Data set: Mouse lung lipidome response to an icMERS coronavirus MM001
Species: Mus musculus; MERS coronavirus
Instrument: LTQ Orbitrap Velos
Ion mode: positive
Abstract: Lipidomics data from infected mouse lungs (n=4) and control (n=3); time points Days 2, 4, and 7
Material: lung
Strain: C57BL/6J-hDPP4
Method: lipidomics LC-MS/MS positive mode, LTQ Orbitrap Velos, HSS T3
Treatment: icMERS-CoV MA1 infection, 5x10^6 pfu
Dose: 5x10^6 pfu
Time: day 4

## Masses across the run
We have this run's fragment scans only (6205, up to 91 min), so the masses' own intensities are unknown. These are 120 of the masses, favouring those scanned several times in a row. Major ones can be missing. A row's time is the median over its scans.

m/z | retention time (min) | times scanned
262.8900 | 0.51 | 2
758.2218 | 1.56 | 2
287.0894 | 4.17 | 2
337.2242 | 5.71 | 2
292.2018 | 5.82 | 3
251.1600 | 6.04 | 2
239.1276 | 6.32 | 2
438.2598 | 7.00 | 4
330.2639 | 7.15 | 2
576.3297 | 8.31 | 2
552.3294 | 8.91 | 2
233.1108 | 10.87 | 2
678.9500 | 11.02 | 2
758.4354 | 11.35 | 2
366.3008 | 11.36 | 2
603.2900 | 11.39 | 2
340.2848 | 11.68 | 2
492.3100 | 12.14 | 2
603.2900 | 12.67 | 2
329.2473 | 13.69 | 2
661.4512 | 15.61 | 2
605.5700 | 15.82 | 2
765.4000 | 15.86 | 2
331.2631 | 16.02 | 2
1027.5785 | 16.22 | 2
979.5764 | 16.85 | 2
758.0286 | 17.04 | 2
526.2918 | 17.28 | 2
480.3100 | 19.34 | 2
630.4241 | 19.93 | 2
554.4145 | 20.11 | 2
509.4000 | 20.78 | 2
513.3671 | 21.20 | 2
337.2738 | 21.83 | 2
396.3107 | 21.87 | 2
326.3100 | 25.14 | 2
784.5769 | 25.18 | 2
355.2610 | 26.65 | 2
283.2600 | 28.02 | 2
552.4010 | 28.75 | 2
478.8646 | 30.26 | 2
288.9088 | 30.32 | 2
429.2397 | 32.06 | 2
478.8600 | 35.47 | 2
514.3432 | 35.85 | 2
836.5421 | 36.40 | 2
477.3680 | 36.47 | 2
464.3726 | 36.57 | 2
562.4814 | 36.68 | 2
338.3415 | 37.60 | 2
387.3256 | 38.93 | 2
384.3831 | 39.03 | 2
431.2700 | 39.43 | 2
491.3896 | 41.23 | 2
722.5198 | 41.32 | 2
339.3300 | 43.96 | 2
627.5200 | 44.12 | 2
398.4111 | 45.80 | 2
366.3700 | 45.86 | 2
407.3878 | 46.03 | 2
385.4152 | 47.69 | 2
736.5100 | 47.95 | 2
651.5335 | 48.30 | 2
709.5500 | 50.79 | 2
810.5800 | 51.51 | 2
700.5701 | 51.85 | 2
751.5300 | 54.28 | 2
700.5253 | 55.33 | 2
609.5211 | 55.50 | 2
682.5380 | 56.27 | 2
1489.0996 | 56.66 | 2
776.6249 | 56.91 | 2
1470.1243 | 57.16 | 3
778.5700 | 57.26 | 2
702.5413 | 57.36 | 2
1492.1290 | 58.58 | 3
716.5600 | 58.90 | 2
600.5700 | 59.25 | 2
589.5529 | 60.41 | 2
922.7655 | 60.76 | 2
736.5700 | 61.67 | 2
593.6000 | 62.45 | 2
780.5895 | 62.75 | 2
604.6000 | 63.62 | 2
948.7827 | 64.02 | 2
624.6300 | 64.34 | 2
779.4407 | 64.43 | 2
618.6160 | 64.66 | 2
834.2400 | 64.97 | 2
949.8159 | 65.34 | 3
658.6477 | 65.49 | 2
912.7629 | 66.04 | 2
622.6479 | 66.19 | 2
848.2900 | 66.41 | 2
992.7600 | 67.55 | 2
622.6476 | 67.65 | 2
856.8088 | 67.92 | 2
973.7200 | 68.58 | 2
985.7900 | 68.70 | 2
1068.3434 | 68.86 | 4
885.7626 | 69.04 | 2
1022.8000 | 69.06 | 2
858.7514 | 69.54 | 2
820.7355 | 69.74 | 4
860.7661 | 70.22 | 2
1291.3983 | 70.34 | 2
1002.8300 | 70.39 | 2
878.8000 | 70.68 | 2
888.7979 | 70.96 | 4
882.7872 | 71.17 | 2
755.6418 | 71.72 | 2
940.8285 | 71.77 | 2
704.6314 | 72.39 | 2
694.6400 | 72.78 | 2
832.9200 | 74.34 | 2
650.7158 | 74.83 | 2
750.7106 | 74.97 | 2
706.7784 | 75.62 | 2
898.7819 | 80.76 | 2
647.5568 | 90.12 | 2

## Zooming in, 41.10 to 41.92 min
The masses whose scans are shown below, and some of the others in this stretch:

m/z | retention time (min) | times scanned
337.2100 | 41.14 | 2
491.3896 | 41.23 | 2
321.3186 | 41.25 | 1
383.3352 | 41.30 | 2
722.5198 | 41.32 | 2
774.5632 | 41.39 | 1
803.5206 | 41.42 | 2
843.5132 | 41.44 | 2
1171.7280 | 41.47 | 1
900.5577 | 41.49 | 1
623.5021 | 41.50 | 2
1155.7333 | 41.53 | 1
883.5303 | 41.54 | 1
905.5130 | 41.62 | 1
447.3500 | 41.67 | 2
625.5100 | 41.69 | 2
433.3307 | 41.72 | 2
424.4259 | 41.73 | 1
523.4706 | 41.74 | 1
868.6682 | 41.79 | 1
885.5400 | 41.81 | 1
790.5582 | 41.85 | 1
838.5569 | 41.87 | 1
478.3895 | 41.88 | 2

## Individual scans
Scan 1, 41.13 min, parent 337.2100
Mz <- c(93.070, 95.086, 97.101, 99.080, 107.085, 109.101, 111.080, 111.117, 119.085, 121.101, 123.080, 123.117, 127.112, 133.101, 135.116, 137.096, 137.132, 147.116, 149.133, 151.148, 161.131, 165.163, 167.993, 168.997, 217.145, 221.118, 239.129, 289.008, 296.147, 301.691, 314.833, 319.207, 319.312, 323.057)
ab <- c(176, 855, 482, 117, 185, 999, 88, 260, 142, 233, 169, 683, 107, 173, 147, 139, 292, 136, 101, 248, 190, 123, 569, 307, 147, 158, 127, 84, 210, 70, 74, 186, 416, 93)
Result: Ion formula probably C18H29N2O4+. This scan alone may not settle the call.
Annotated peaks:
93.070 C7H9+
95.086 C7H11+
97.101 C7H13+
99.080 C6H11O+
107.085 C8H11+
109.101 C8H13+
111.080 C7H11O+
111.117 C8H15+
119.085 C9H11+
121.101 C9H13+
123.080 C8H11O+
123.117 C9H15+
127.112 C8H15O+
133.101 C10H13+
135.116 C10H15+
137.096 C9H13O+
137.132 C10H17+
147.116 C11H15+
149.133 C11H17+
151.148 C11H19+
161.131 C12H17+
165.163 C12H21+
217.145 C14H19NO+•
221.118 C13H17O3+
239.129 C13H19O4+

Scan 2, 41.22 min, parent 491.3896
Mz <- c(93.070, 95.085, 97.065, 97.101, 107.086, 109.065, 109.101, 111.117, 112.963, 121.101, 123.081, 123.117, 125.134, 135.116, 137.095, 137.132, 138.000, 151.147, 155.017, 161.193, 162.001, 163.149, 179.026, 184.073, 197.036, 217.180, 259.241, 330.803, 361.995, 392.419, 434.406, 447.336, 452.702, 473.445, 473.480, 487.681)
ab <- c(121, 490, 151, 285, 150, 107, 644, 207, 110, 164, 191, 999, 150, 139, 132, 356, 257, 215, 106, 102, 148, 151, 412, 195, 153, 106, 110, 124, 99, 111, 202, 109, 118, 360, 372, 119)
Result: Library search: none. No formula scored well. Low-mass fragments fit 163.149 C12H19+, 137.132 C10H17+, 135.116 C10H15+, 123.117 C9H15+, 123.081 C8H11O+, 121.101 C9H13+, 111.117 C8H15+, 109.101 C8H13+, 107.086 C8H11+, 97.101 C7H13+, 95.085 C7H11+, 93.070 C7H9+.

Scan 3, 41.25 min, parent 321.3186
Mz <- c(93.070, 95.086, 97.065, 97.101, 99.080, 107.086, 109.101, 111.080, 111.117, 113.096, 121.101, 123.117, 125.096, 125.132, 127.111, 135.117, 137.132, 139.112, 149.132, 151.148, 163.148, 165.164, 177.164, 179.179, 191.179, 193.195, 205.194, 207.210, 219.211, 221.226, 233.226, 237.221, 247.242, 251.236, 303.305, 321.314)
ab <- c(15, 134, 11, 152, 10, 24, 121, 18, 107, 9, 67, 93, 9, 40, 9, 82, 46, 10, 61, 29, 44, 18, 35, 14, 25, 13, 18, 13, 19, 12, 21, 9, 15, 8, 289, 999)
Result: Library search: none. No formula scored well. Low-mass fragments fit 121.101 C9H13+, 111.117 C8H15+, 109.101 C8H13+, 107.086 C8H11+, 97.101 C7H13+, 95.086 C7H11+, 93.070 C7H9+.

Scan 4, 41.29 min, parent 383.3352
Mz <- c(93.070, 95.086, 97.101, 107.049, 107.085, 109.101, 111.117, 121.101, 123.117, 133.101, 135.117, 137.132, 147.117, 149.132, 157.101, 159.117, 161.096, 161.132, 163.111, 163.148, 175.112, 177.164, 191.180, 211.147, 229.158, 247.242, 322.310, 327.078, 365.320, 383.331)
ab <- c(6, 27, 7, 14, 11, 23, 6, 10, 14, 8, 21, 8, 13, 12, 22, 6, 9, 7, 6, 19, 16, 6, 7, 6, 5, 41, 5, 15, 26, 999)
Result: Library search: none. No formula scored well. Low-mass fragments fit 163.148 C12H19+, 161.132 C12H17+, 159.117 C12H15+, 157.101 C12H13+, 149.132 C11H17+, 147.117 C11H15+, 137.132 C10H17+, 135.117 C10H15+, 133.101 C10H13+, 123.117 C9H15+, 121.101 C9H13+, 111.117 C8H15+, 109.101 C8H13+, 107.085 C8H11+, 97.101 C7H13+, 95.086 C7H11+, 93.070 C7H9+.

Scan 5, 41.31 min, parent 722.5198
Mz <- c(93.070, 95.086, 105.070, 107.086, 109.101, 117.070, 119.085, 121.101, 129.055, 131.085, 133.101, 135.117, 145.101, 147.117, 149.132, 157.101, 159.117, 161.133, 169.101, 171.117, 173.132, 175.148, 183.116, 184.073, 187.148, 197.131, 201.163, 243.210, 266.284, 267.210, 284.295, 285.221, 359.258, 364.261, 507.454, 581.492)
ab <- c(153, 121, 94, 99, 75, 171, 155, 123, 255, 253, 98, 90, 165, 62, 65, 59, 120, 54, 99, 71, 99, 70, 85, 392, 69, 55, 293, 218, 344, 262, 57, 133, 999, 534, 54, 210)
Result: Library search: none. No formula scored well. Low-mass fragments fit 173.132 C13H17+, 171.117 C13H15+, 169.101 C13H13+, 161.133 C12H17+, 159.117 C12H15+, 157.101 C12H13+, 149.132 C11H17+, 147.117 C11H15+, 145.101 C11H13+, 135.117 C10H15+, 133.101 C10H13+, 131.085 C10H11+, 121.101 C9H13+, 119.085 C9H11+, 117.070 C9H9+, 109.101 C8H13+, 107.086 C8H11+, 105.070 C8H9+, 95.086 C7H11+, 93.070 C7H9+.

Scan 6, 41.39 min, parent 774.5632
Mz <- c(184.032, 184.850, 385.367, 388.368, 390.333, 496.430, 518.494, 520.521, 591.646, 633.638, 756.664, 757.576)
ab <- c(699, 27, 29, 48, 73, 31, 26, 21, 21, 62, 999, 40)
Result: Ion formula probably C42H81NO9P+. Some main peaks are unassigned, so the spectrum may be mixed.

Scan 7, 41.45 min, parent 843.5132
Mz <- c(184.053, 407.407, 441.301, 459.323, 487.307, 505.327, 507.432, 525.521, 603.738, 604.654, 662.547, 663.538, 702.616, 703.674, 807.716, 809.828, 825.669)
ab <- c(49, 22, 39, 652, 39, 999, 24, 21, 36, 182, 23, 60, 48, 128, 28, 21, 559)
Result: Ion formula probably C46H77NaO10P+.

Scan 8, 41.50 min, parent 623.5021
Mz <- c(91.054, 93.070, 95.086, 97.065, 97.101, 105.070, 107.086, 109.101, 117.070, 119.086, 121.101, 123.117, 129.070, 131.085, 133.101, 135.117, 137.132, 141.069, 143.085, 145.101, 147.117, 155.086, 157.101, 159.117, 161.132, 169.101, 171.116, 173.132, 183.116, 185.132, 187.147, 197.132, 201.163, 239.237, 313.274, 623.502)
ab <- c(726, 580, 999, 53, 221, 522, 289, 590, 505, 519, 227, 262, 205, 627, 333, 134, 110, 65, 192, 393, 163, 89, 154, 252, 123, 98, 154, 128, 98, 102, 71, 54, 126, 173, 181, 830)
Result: Composition C41H67O4+; not identified further. Likely class: Glycerolipids.
Annotated peaks:
91.054 C7H7+
93.070 C7H9+
95.086 C7H11+
97.065 C6H9O+
97.101 C7H13+
105.070 C8H9+
107.086 C8H11+
109.101 C8H13+
117.070 C9H9+
119.086 C9H11+
121.101 C9H13+
123.117 C9H15+
129.070 C10H9+
131.085 C10H11+
133.101 C10H13+
135.117 C10H15+
137.132 C10H17+
141.069 C11H9+
143.085 C11H11+
145.101 C11H13+
147.117 C11H15+
155.086 C12H11+
157.101 C12H13+
159.117 C12H15+
161.132 C12H17+
169.101 C13H13+
171.116 C13H15+
173.132 C13H17+
183.116 C14H15+
185.132 C14H17+
187.147 C14H19+
197.132 C15H17+
201.163 C15H21+
239.237 C16H31O+
313.274 C19H37O3+
623.502 C41H67O4+ precursor

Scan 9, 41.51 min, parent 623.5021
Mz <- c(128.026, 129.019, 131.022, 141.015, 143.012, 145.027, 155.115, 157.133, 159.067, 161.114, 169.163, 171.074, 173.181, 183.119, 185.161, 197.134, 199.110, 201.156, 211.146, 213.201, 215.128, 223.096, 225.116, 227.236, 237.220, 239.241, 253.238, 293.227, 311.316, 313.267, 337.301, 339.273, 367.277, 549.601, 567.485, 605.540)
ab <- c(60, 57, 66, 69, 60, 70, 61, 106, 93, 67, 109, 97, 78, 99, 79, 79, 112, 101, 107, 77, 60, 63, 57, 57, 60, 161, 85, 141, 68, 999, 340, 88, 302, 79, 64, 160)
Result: Composition C41H67O4+; not identified further. This scan alone may not settle the call.

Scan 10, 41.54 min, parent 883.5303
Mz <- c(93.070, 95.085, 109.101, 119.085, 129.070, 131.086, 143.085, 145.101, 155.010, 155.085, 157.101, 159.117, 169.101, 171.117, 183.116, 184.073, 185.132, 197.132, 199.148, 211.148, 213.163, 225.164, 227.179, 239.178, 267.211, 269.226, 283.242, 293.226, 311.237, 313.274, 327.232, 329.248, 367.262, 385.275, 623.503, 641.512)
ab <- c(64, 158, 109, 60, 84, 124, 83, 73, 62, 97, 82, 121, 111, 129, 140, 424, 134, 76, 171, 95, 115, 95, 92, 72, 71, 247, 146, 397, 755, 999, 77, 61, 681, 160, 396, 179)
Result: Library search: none. No formula scored well. Low-mass fragments fit 171.117 C13H15+, 169.101 C13H13+, 159.117 C12H15+, 157.101 C12H13+, 155.085 C12H11+, 145.101 C11H13+, 143.085 C11H11+, 131.086 C10H11+, 129.070 C10H9+, 119.085 C9H11+, 109.101 C8H13+, 95.085 C7H11+, 93.070 C7H9+.

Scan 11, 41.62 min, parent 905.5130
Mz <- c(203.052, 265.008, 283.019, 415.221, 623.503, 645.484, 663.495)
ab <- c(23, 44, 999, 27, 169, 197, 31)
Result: [M+Na]+ of PI 38:6, C47H79O13P.
Annotated peaks:
265.008 C6H11NaO8P+
283.019 C6H13NaO9P+

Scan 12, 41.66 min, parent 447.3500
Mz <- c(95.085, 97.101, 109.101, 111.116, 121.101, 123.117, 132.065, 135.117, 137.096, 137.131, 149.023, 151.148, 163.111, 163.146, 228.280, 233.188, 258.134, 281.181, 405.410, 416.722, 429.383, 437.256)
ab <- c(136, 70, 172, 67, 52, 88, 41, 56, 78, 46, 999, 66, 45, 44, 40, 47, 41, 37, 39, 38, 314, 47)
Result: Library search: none. No formula scored well. Low-mass fragments fit 151.148 C11H19+, 135.117 C10H15+, 123.117 C9H15+, 121.101 C9H13+, 111.116 C8H15+, 109.101 C8H13+, 97.101 C7H13+, 95.085 C7H11+.

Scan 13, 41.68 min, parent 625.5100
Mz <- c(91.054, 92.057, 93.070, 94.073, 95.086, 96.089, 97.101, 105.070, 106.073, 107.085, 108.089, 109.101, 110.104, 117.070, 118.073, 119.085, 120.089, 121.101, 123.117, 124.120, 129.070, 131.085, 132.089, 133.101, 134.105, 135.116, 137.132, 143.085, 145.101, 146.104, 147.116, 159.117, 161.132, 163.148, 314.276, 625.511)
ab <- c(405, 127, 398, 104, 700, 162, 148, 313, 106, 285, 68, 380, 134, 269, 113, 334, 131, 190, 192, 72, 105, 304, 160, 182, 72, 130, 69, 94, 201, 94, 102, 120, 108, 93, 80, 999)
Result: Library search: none. No formula scored well. Low-mass fragments fit 163.148 C12H19+, 159.117 C12H15+, 145.101 C11H13+, 143.085 C11H11+, 137.132 C10H17+, 135.116 C10H15+, 133.101 C10H13+, 131.085 C10H11+, 129.070 C10H9+, 123.117 C9H15+, 121.101 C9H13+, 119.085 C9H11+, 117.070 C9H9+, 109.101 C8H13+, 107.085 C8H11+, 105.070 C8H9+, 97.101 C7H13+, 95.086 C7H11+, 93.070 C7H9+, 91.054 C7H7+.

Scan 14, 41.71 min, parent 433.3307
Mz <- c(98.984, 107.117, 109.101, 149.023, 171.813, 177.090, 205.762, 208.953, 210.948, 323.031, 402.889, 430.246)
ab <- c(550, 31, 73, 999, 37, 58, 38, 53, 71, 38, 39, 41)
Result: Ion formula probably C27H45O4+.
Annotated peaks:
109.101 C8H13+
149.023 C8H5O3+
177.090 C11H13O2+
Chance of each structure for C27H44O4 [M+H]+:
2-O-decyl 1-O-nonyl benzene-1,2-dicarboxylate, CCCCCCCCCCOC(=O)c1ccccc1C(=O)OCCCCCCCCC (16%)
not listed (84%)

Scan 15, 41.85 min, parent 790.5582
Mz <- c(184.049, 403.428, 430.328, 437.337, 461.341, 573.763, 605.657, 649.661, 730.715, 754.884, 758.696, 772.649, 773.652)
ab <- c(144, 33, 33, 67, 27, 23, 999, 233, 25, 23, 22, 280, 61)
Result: Ion formula probably C42H81NO10P+. Some main peaks are unassigned, so the spectrum may be mixed.

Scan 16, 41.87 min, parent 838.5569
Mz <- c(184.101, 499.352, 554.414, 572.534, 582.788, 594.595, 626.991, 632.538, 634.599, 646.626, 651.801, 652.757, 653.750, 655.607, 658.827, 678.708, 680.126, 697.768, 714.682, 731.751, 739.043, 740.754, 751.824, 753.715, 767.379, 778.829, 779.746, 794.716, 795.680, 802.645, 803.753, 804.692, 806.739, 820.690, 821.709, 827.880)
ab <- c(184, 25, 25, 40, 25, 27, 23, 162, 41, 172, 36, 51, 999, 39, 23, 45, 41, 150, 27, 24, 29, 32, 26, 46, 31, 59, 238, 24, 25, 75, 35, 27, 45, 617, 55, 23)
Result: Ion formula probably C46H81NO10P+. Some main peaks are unassigned, so the spectrum may be mixed.

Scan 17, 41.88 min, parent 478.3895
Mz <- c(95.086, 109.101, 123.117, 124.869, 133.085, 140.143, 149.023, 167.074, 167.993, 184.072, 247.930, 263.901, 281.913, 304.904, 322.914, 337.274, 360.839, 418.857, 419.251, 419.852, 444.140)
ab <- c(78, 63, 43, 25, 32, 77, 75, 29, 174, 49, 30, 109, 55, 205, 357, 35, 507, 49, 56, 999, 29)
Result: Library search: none. No formula scored well. Low-mass fragments fit 140.143 C9H18N+, 109.101 C8H13+, 95.086 C7H11+.

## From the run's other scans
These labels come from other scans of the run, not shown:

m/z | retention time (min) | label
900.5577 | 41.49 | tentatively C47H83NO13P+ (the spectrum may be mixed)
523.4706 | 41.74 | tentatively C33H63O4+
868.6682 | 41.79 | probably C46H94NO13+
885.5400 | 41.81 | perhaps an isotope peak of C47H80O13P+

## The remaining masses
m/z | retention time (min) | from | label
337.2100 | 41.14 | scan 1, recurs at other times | tentatively C18H29N2O4+ (perhaps background, or a peak's tail)
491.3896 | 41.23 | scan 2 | unassigned
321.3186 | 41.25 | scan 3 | unassigned
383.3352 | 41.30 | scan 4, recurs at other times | unassigned (perhaps background, or a peak's tail)
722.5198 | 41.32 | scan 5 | unassigned
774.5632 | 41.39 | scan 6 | tentatively C42H81NO9P+ (the spectrum may be mixed)
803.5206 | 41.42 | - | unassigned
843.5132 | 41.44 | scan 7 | tentatively C46H77NaO10P+
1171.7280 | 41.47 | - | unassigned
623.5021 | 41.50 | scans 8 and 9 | C41H67O4+
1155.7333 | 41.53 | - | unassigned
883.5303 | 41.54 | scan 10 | unassigned
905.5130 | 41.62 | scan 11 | PI 38:6, C47H79O13P [M+Na]+
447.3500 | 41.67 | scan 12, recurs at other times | unassigned (perhaps background, or a peak's tail)
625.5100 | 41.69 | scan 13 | unassigned
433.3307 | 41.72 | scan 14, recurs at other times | tentatively C27H45O4+ (perhaps background, or a peak's tail)
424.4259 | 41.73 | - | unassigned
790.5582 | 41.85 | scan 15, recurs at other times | tentatively C42H81NO10P+ (the spectrum may be mixed) (perhaps background, or a peak's tail)
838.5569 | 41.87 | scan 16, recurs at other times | tentatively C46H81NO10P+ (the spectrum may be mixed) (perhaps background, or a peak's tail)
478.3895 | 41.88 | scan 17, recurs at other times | unassigned (perhaps background, or a peak's tail)